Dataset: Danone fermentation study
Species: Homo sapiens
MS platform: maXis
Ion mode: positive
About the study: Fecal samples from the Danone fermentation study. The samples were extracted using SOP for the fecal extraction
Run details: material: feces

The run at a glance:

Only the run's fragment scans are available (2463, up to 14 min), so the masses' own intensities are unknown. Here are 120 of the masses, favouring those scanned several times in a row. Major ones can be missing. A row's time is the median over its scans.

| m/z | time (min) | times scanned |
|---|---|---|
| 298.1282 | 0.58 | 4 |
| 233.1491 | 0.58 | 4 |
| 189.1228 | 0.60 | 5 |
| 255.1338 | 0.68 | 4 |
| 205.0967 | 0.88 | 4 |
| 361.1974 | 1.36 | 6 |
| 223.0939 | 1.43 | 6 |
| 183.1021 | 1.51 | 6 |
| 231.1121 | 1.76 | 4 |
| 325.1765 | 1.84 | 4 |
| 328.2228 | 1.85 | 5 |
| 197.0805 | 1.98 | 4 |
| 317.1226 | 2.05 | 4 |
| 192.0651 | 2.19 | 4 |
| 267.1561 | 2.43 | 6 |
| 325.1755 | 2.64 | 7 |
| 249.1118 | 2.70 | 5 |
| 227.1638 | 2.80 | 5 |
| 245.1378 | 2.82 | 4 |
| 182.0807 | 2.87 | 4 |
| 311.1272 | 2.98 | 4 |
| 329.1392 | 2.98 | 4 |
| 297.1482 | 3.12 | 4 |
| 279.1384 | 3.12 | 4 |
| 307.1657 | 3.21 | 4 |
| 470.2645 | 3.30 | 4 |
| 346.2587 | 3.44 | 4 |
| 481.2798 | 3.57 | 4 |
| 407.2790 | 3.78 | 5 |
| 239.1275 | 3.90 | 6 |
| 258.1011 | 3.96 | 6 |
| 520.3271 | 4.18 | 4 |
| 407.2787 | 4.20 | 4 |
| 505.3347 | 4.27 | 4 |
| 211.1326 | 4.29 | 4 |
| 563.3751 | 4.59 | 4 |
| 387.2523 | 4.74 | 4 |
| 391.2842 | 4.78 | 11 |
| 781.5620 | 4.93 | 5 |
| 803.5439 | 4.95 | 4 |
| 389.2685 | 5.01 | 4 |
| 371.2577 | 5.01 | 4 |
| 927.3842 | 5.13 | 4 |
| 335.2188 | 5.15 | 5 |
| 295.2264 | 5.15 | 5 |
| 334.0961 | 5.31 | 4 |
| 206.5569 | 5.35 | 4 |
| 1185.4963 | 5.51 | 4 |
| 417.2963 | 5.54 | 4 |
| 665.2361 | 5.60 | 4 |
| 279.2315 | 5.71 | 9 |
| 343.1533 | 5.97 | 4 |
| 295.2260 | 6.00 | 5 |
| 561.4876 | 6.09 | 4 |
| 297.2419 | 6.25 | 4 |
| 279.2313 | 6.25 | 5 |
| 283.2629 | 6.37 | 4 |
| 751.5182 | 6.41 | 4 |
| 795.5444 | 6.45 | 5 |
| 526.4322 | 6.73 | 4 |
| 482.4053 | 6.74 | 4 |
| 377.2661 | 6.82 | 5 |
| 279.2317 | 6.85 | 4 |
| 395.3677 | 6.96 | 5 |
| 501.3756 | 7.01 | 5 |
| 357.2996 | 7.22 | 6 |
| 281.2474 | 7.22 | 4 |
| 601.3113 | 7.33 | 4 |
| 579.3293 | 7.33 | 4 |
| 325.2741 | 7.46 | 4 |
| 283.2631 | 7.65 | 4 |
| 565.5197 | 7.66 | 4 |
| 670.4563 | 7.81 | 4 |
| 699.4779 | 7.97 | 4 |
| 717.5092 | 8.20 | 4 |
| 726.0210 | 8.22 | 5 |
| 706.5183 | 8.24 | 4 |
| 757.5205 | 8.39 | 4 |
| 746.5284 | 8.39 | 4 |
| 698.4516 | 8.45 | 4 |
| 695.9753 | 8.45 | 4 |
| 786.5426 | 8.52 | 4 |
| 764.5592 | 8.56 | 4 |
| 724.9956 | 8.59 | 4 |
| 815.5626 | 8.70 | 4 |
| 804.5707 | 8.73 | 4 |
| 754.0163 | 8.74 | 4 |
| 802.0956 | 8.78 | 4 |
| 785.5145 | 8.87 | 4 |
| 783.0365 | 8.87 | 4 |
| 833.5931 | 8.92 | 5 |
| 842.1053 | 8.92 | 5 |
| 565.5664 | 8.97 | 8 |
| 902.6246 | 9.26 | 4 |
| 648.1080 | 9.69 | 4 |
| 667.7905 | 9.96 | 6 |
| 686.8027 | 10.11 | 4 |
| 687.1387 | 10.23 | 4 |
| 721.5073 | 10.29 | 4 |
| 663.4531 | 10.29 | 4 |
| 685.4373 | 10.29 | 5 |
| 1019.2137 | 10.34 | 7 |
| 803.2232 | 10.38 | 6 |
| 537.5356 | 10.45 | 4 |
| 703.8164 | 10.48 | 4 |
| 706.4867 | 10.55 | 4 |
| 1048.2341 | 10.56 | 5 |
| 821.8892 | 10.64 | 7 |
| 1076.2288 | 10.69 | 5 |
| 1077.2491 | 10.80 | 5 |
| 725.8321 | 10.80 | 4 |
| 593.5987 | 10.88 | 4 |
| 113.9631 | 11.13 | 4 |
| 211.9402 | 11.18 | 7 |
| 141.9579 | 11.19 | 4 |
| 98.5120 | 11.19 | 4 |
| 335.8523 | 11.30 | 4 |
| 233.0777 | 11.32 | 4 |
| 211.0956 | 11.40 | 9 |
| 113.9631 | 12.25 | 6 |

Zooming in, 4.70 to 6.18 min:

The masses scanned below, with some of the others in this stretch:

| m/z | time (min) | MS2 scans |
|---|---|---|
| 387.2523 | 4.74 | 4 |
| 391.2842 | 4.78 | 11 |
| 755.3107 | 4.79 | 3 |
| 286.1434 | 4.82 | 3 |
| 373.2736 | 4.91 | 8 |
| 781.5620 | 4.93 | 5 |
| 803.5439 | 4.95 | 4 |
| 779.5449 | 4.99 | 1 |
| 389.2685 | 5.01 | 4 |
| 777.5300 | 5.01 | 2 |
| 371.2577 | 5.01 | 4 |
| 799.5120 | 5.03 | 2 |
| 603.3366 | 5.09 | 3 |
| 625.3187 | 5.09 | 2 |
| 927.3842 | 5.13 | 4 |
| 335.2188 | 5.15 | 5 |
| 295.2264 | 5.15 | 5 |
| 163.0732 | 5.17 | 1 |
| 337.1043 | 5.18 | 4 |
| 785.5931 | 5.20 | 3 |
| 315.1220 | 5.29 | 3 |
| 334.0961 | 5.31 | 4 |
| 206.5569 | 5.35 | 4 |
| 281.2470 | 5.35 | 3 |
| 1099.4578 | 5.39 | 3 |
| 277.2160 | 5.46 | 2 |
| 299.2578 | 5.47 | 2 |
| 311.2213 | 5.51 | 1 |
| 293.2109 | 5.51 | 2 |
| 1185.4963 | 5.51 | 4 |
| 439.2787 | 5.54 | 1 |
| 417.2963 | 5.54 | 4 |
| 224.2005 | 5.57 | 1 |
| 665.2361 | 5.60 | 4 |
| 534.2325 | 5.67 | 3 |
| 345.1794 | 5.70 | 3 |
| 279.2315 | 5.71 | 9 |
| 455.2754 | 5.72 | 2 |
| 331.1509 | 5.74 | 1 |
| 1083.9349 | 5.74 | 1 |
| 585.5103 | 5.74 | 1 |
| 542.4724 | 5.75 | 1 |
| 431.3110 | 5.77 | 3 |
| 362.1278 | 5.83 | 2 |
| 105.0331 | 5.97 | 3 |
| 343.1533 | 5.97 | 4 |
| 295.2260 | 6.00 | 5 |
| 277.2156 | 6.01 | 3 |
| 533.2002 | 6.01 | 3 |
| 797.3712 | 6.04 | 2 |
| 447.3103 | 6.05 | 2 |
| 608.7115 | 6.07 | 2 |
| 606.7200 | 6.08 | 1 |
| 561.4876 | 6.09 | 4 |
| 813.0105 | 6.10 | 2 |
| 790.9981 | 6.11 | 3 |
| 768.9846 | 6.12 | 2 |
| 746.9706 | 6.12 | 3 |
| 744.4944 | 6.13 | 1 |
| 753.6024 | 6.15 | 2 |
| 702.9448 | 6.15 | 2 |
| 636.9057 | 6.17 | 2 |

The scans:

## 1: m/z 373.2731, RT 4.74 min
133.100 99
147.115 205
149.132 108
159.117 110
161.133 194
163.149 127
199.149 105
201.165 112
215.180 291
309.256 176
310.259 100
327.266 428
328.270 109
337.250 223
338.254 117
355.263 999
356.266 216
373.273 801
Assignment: Ion formula C24H37O3+; adduct and structure open. (p = 1.00).
Peak assignments:
- 355.263 = C24H35O2+ (loss of H2O)
- 327.266 = C23H35O+ (loss of CH2O2)
- 309.256 = C23H33+ (loss of CH2O2 + H2O)
- 161.133 = C12H17+
- 159.117 = C12H15+
- 149.132 = C11H17+
- 133.100 = C10H13+

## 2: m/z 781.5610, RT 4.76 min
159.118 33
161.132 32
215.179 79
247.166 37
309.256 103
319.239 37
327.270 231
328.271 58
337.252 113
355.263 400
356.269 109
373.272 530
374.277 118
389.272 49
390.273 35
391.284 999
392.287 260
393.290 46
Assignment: Ion formula C48H77O8+; adduct and structure open. (p = 1.00).
Peak assignments:
- 391.284 = C24H39O4+
- 373.272 = C24H37O3+
- 355.263 = C24H35O2+
- 337.252 = C24H33O+
- 309.256 = C23H33+
- 215.179 = C16H23+

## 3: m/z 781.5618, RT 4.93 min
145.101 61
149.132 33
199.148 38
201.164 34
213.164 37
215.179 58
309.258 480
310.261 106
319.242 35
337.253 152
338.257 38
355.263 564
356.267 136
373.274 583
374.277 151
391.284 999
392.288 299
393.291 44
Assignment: Ion formula C48H77O8+; adduct and structure open. (p = 1.00). Likely class: Steroids and steroid derivatives.
Peak assignments:
- 391.284 = C24H39O4+
- 373.274 = C24H37O3+
- 355.263 = C24H35O2+
- 337.253 = C24H33O+
- 309.258 = C23H33+
- 215.179 = C16H23+
- 145.101 = C11H13+

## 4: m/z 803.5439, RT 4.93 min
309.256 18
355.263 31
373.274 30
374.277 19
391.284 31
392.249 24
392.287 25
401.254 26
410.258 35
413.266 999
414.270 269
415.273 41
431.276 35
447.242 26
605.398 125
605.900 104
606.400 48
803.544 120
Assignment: Ion formula C48H76NaO8+; adduct and structure open. (p = 1.00). Likely class: Steroids and steroid derivatives.
Peak assignments:
- 803.544 = C48H76NaO8+ (precursor)
- 605.398 = C33H58NaO8+

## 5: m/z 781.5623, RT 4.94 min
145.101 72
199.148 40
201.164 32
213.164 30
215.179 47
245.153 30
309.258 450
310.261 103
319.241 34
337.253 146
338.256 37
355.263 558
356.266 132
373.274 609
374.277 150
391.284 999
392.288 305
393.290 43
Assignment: Ion formula C48H77O8+; adduct and structure open. (p = 1.00). Likely class: Steroids and steroid derivatives.
Peak assignments:
- 391.284 = C24H39O4+
- 373.274 = C24H37O3+
- 355.263 = C24H35O2+
- 337.253 = C24H33O+
- 309.258 = C23H33+
- 215.179 = C16H23+
- 199.148 = C15H19+
- 145.101 = C11H13+

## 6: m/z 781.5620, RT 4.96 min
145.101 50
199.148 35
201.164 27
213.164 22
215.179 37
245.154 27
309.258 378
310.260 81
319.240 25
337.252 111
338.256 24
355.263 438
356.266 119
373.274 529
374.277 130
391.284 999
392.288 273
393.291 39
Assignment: Ion formula C48H77O8+; adduct and structure open. (p = 1.00).
Peak assignments:
- 391.284 = C24H39O4+
- 373.274 = C24H37O3+
- 355.263 = C24H35O2+
- 337.252 = C24H33O+
- 309.258 = C23H33+
- 145.101 = C11H13+

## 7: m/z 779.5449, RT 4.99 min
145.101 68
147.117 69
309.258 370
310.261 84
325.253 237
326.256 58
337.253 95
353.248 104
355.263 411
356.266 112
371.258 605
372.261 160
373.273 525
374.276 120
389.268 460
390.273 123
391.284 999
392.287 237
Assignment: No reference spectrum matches. Formula: undetermined. Low-mass fragments fit 147.117 C11H15+, 145.101 C11H13+.

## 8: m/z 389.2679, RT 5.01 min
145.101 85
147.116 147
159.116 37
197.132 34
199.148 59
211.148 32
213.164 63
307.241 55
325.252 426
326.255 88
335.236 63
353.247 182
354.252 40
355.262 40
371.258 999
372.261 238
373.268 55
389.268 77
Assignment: Ion formula C24H37O4+; adduct and structure open. (p = 1.00). Likely class: Steroids and steroid derivatives.
Peak assignments:
- 389.268 = C24H37O4+ (precursor)
- 371.258 = C24H35O3+ (loss of H2O)
- 353.247 = C24H33O2+ (loss of 2 H2O)
- 335.236 = C24H31O+ (loss of 3 H2O)
- 325.252 = C23H33O+ (loss of CH2O2 + H2O)
- 307.241 = C23H31+
- 213.164 = C16H21+
- 199.148 = C15H19+
- 147.116 = C11H15+
- 145.101 = C11H13+

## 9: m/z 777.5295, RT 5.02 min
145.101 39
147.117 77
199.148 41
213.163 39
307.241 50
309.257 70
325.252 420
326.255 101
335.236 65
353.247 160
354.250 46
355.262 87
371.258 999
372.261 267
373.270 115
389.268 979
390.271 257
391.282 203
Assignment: Ion formula C48H73O8+; adduct and structure open. (p = 1.00). Likely class: Steroids and steroid derivatives.
Peak assignments:
- 391.282 = C24H39O4+
- 389.268 = C24H37O4+
- 371.258 = C24H35O3+
- 355.262 = C24H35O2+
- 353.247 = C24H33O2+
- 335.236 = C24H31O+
- 325.252 = C23H33O+
- 309.257 = C23H33+
- 307.241 = C23H31+
- 199.148 = C15H19+
- 147.117 = C11H15+

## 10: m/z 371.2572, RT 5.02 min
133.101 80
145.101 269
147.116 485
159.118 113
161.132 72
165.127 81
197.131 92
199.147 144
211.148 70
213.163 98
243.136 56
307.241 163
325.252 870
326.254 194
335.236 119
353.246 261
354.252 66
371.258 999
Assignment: Ion formula C24H35O3+; adduct and structure open. (p = 1.00). Likely class: Steroids and steroid derivatives.
Peak assignments:
- 371.258 = C24H35O3+ (precursor)
- 353.246 = C24H33O2+ (loss of H2O)
- 335.236 = C24H31O+ (loss of 2 H2O)
- 325.252 = C23H33O+ (loss of CH2O2)
- 307.241 = C23H31+ (loss of CH2O2 + H2O)
- 243.136 = C16H19O2+
- 213.163 = C16H21+
- 211.148 = C16H19+
- 199.147 = C15H19+
- 197.131 = C15H17+
- 165.127 = C11H17O+
- 161.132 = C12H17+
- 147.116 = C11H15+
- 145.101 = C11H13+
- 133.101 = C10H13+

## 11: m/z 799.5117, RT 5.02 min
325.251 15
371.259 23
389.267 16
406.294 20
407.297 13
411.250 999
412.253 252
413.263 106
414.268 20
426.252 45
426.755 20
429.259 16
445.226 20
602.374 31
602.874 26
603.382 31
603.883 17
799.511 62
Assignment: Ion formula C48H72NaO8+; adduct and structure open. (p = 1.00).
Peak assignments:
- 799.511 = C48H72NaO8+ (precursor)
- 413.263 = C24H38NaO4+

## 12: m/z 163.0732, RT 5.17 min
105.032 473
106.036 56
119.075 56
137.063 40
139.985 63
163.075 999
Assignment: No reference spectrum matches. Formula: undetermined.

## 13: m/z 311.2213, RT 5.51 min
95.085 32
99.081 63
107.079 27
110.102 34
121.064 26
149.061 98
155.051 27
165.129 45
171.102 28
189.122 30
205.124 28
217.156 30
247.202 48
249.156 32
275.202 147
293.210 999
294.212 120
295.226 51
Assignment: Ion C18H31O4+, likely [M+H]+ of C18H30O4; structure open. (p = 0.93).
Peak assignments:
- 293.210 = C18H29O3+ (loss of H2O)
- 99.081 = C6H11O+

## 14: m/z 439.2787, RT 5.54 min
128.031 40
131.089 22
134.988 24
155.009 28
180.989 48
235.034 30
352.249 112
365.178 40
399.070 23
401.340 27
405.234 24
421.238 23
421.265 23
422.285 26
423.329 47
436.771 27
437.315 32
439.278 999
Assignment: Ion formula probably C21H40N2NaO6+. This ion alone may not settle the call.

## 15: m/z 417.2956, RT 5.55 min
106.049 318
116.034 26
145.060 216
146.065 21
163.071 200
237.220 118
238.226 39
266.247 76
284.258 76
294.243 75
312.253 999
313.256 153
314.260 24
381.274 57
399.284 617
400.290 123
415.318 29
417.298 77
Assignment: Ion C21H41N2O6+, likely [M+H]+ of C21H40N2O6; structure open. (p = 0.99).
Peak assignments:
- 417.298 = C21H41N2O6+ (precursor)
- 399.284 = C21H39N2O5+ (loss of H2O)
- 381.274 = C21H37N2O4+ (loss of 2 H2O)
- 312.253 = C18H34NO3+
- 294.243 = C18H32NO2+
- 284.258 = C17H34NO2+
- 266.247 = C17H32NO+
- 237.220 = C16H29O+
- 163.071 = C5H11N2O4+
- 145.060 = C5H9N2O3+
- 106.049 = C3H8NO3+
Structure candidates for C21H40N2O6 [M+H]+, most likely first:
- CCCCCCCCCCCCCC(O)CC(=O)NCC(=O)NC(CO)C(=O)O (in silico) 0.20
- CC(C)CCCCCCCCCCC(O)CC(=O)NCC(=O)NC(CO)C(=O)O (in silico) 0.04
- not listed 0.76

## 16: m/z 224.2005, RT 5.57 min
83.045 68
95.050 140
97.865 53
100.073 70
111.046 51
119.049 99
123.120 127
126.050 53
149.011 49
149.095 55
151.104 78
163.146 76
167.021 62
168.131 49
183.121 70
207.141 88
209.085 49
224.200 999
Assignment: Ion formula probably C14H26NO+. A better scan would help confirm this.

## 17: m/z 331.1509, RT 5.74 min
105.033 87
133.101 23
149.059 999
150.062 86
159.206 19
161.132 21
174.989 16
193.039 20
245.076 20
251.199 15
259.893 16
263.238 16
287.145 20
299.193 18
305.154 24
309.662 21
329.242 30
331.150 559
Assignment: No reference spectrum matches. Formula: undetermined.

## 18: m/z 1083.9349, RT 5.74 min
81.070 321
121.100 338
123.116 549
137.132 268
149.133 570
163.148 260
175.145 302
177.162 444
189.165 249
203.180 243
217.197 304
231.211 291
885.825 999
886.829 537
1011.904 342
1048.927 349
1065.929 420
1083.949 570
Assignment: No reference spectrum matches. Formula: undetermined. Low-mass fragments fit 163.148 C12H19+, 149.133 C11H17+, 137.132 C10H17+, 123.116 C9H15+, 121.100 C9H13+, 81.070 C6H9+.

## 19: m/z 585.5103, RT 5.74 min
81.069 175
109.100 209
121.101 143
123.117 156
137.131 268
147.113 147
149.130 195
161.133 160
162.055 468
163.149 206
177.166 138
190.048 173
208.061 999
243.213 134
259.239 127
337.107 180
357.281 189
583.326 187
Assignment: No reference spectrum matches. Formula: undetermined. Low-mass fragments fit 161.133 C12H17+, 123.117 C9H15+, 121.101 C9H13+, 109.100 C8H13+, 81.069 C6H9+.

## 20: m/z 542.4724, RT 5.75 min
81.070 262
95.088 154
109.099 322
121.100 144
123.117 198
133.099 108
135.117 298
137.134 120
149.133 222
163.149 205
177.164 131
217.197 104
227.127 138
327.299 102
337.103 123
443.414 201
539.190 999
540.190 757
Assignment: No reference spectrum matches. Formula: undetermined. Low-mass fragments fit 135.117 C10H15+, 123.117 C9H15+, 121.100 C9H13+, 81.070 C6H9+.

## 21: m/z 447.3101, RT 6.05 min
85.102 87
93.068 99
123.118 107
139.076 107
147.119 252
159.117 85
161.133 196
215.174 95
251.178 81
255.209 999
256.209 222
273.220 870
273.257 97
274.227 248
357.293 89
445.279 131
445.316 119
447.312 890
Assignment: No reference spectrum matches. Formula: undetermined. Low-mass fragments fit 161.133 C12H17+, 159.117 C12H15+.

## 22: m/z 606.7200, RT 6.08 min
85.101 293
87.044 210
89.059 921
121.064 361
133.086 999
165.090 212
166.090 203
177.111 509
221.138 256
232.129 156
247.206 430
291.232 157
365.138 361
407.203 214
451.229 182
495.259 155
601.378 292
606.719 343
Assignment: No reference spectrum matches. Formula: undetermined. Low-mass fragments fit 133.086 C6H13O3+, 89.059 C4H9O2+, 87.044 C4H7O2+, 85.101 C6H13+. Commonly read as 133.086 (polyethylene glycol unit), 89.059 (polyethylene glycol unit), though other structures fit.

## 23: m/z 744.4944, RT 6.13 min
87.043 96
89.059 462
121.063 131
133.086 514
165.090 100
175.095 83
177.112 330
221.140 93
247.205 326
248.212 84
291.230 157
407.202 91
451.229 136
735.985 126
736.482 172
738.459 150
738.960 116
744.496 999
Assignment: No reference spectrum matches. Formula: undetermined. Low-mass fragments fit 133.086 C6H13O3+, 89.059 C4H9O2+, 87.043 C4H7O2+. Commonly read as 133.086 (polyethylene glycol unit), 89.059 (polyethylene glycol unit), though other structures fit.

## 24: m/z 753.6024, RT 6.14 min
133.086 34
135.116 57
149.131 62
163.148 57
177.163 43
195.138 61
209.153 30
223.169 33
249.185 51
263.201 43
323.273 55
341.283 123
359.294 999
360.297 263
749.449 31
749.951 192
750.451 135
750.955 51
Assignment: Ion formula C48H81O6+; adduct and structure open. (p = 1.00).
Peak assignments:
- 359.294 = C24H39O2+
- 341.283 = C24H37O+
- 323.273 = C24H35+
- 263.201 = C17H27O2+
- 249.185 = C16H25O2+
- 195.138 = C12H19O2+
- 177.163 = C13H21+
- 163.148 = C12H19+
- 149.131 = C11H17+
- 135.116 = C10H15+

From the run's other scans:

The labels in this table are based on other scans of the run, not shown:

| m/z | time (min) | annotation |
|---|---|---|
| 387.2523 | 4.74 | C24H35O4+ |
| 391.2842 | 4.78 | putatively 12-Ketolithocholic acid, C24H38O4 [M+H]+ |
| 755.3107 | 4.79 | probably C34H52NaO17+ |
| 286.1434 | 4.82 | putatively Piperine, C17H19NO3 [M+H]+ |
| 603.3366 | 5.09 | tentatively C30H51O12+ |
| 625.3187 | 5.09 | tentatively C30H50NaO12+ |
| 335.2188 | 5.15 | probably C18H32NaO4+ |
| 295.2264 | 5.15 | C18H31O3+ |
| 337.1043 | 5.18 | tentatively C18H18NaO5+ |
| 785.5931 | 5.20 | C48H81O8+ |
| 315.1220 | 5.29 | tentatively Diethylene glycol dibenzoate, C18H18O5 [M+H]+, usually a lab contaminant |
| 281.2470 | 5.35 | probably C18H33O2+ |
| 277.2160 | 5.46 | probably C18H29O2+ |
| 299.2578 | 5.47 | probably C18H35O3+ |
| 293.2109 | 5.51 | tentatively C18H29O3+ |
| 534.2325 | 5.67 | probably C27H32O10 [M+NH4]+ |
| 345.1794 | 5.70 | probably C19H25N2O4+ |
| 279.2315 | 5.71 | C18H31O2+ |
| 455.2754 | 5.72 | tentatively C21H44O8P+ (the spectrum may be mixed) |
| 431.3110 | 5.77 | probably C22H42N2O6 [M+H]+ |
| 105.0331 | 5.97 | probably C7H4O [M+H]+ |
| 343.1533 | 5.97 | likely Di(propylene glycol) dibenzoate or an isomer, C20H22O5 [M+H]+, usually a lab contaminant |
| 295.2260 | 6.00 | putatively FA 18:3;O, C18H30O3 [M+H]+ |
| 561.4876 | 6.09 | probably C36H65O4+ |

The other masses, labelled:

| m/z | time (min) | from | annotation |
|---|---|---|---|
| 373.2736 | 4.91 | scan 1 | C24H37O3+ |
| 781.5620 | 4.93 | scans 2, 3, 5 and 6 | C48H77O8+ |
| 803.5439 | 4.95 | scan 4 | C48H76NaO8+ |
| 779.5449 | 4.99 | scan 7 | unlabelled |
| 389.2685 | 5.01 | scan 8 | C24H37O4+ |
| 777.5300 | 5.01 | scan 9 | C48H73O8+ |
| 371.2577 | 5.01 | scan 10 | C24H35O3+ |
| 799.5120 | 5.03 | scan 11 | C48H72NaO8+ |
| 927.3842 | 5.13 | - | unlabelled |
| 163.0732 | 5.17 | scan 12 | unlabelled |
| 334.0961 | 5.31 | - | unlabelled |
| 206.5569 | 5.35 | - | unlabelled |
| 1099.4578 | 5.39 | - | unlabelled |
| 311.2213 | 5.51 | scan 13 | probably C18H30O4 [M+H]+ |
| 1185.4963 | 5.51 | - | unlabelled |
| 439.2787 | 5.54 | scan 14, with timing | probably [M+Na]+ of the molecule that gives 417.2963 (C21H40N2O6) |
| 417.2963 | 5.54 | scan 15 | probably C21H40N2O6 [M+H]+ |
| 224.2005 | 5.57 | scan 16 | tentatively C14H26NO+ |
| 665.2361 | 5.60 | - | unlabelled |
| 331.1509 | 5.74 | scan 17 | unlabelled |
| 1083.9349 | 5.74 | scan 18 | unlabelled |
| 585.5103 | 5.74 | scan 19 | unlabelled |
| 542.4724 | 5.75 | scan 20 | unlabelled |
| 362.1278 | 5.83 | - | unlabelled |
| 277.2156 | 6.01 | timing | probably [M+H-H2O]+ of the molecule that gives 295.2260 (putatively FA 18:3;O) |
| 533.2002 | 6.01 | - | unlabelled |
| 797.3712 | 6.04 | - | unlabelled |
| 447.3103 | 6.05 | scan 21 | unlabelled |
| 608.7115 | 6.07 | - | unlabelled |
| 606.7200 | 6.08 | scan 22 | unlabelled |
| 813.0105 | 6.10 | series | likely a PEG-type polymer or detergent, in a series with steps of C2H4O |
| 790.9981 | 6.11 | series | likely a PEG-type polymer or detergent, in a series with steps of C2H4O |
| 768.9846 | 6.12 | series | likely a PEG-type polymer or detergent, in a series with steps of C2H4O |
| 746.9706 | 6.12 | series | likely a PEG-type polymer or detergent, in a series with steps of C2H4O |
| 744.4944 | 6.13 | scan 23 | unlabelled |
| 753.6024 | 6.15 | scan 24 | C48H81O6+ |
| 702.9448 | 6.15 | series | likely a PEG-type polymer or detergent, in a series with steps of C2H4O |
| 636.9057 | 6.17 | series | likely a PEG-type polymer or detergent, in a series with steps of C2H4O |

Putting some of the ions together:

- At 5.54 min, 2 masses probably come from one molecule, C21H40N2O6: 417.2963 [M+H]+ and 439.2787 [M+Na]+.
- At 6.00 min, 2 masses probably come from one molecule, putatively FA 18:3;O (C18H30O3): 295.2260 [M+H]+ and 277.2156 [M+H-H2O]+.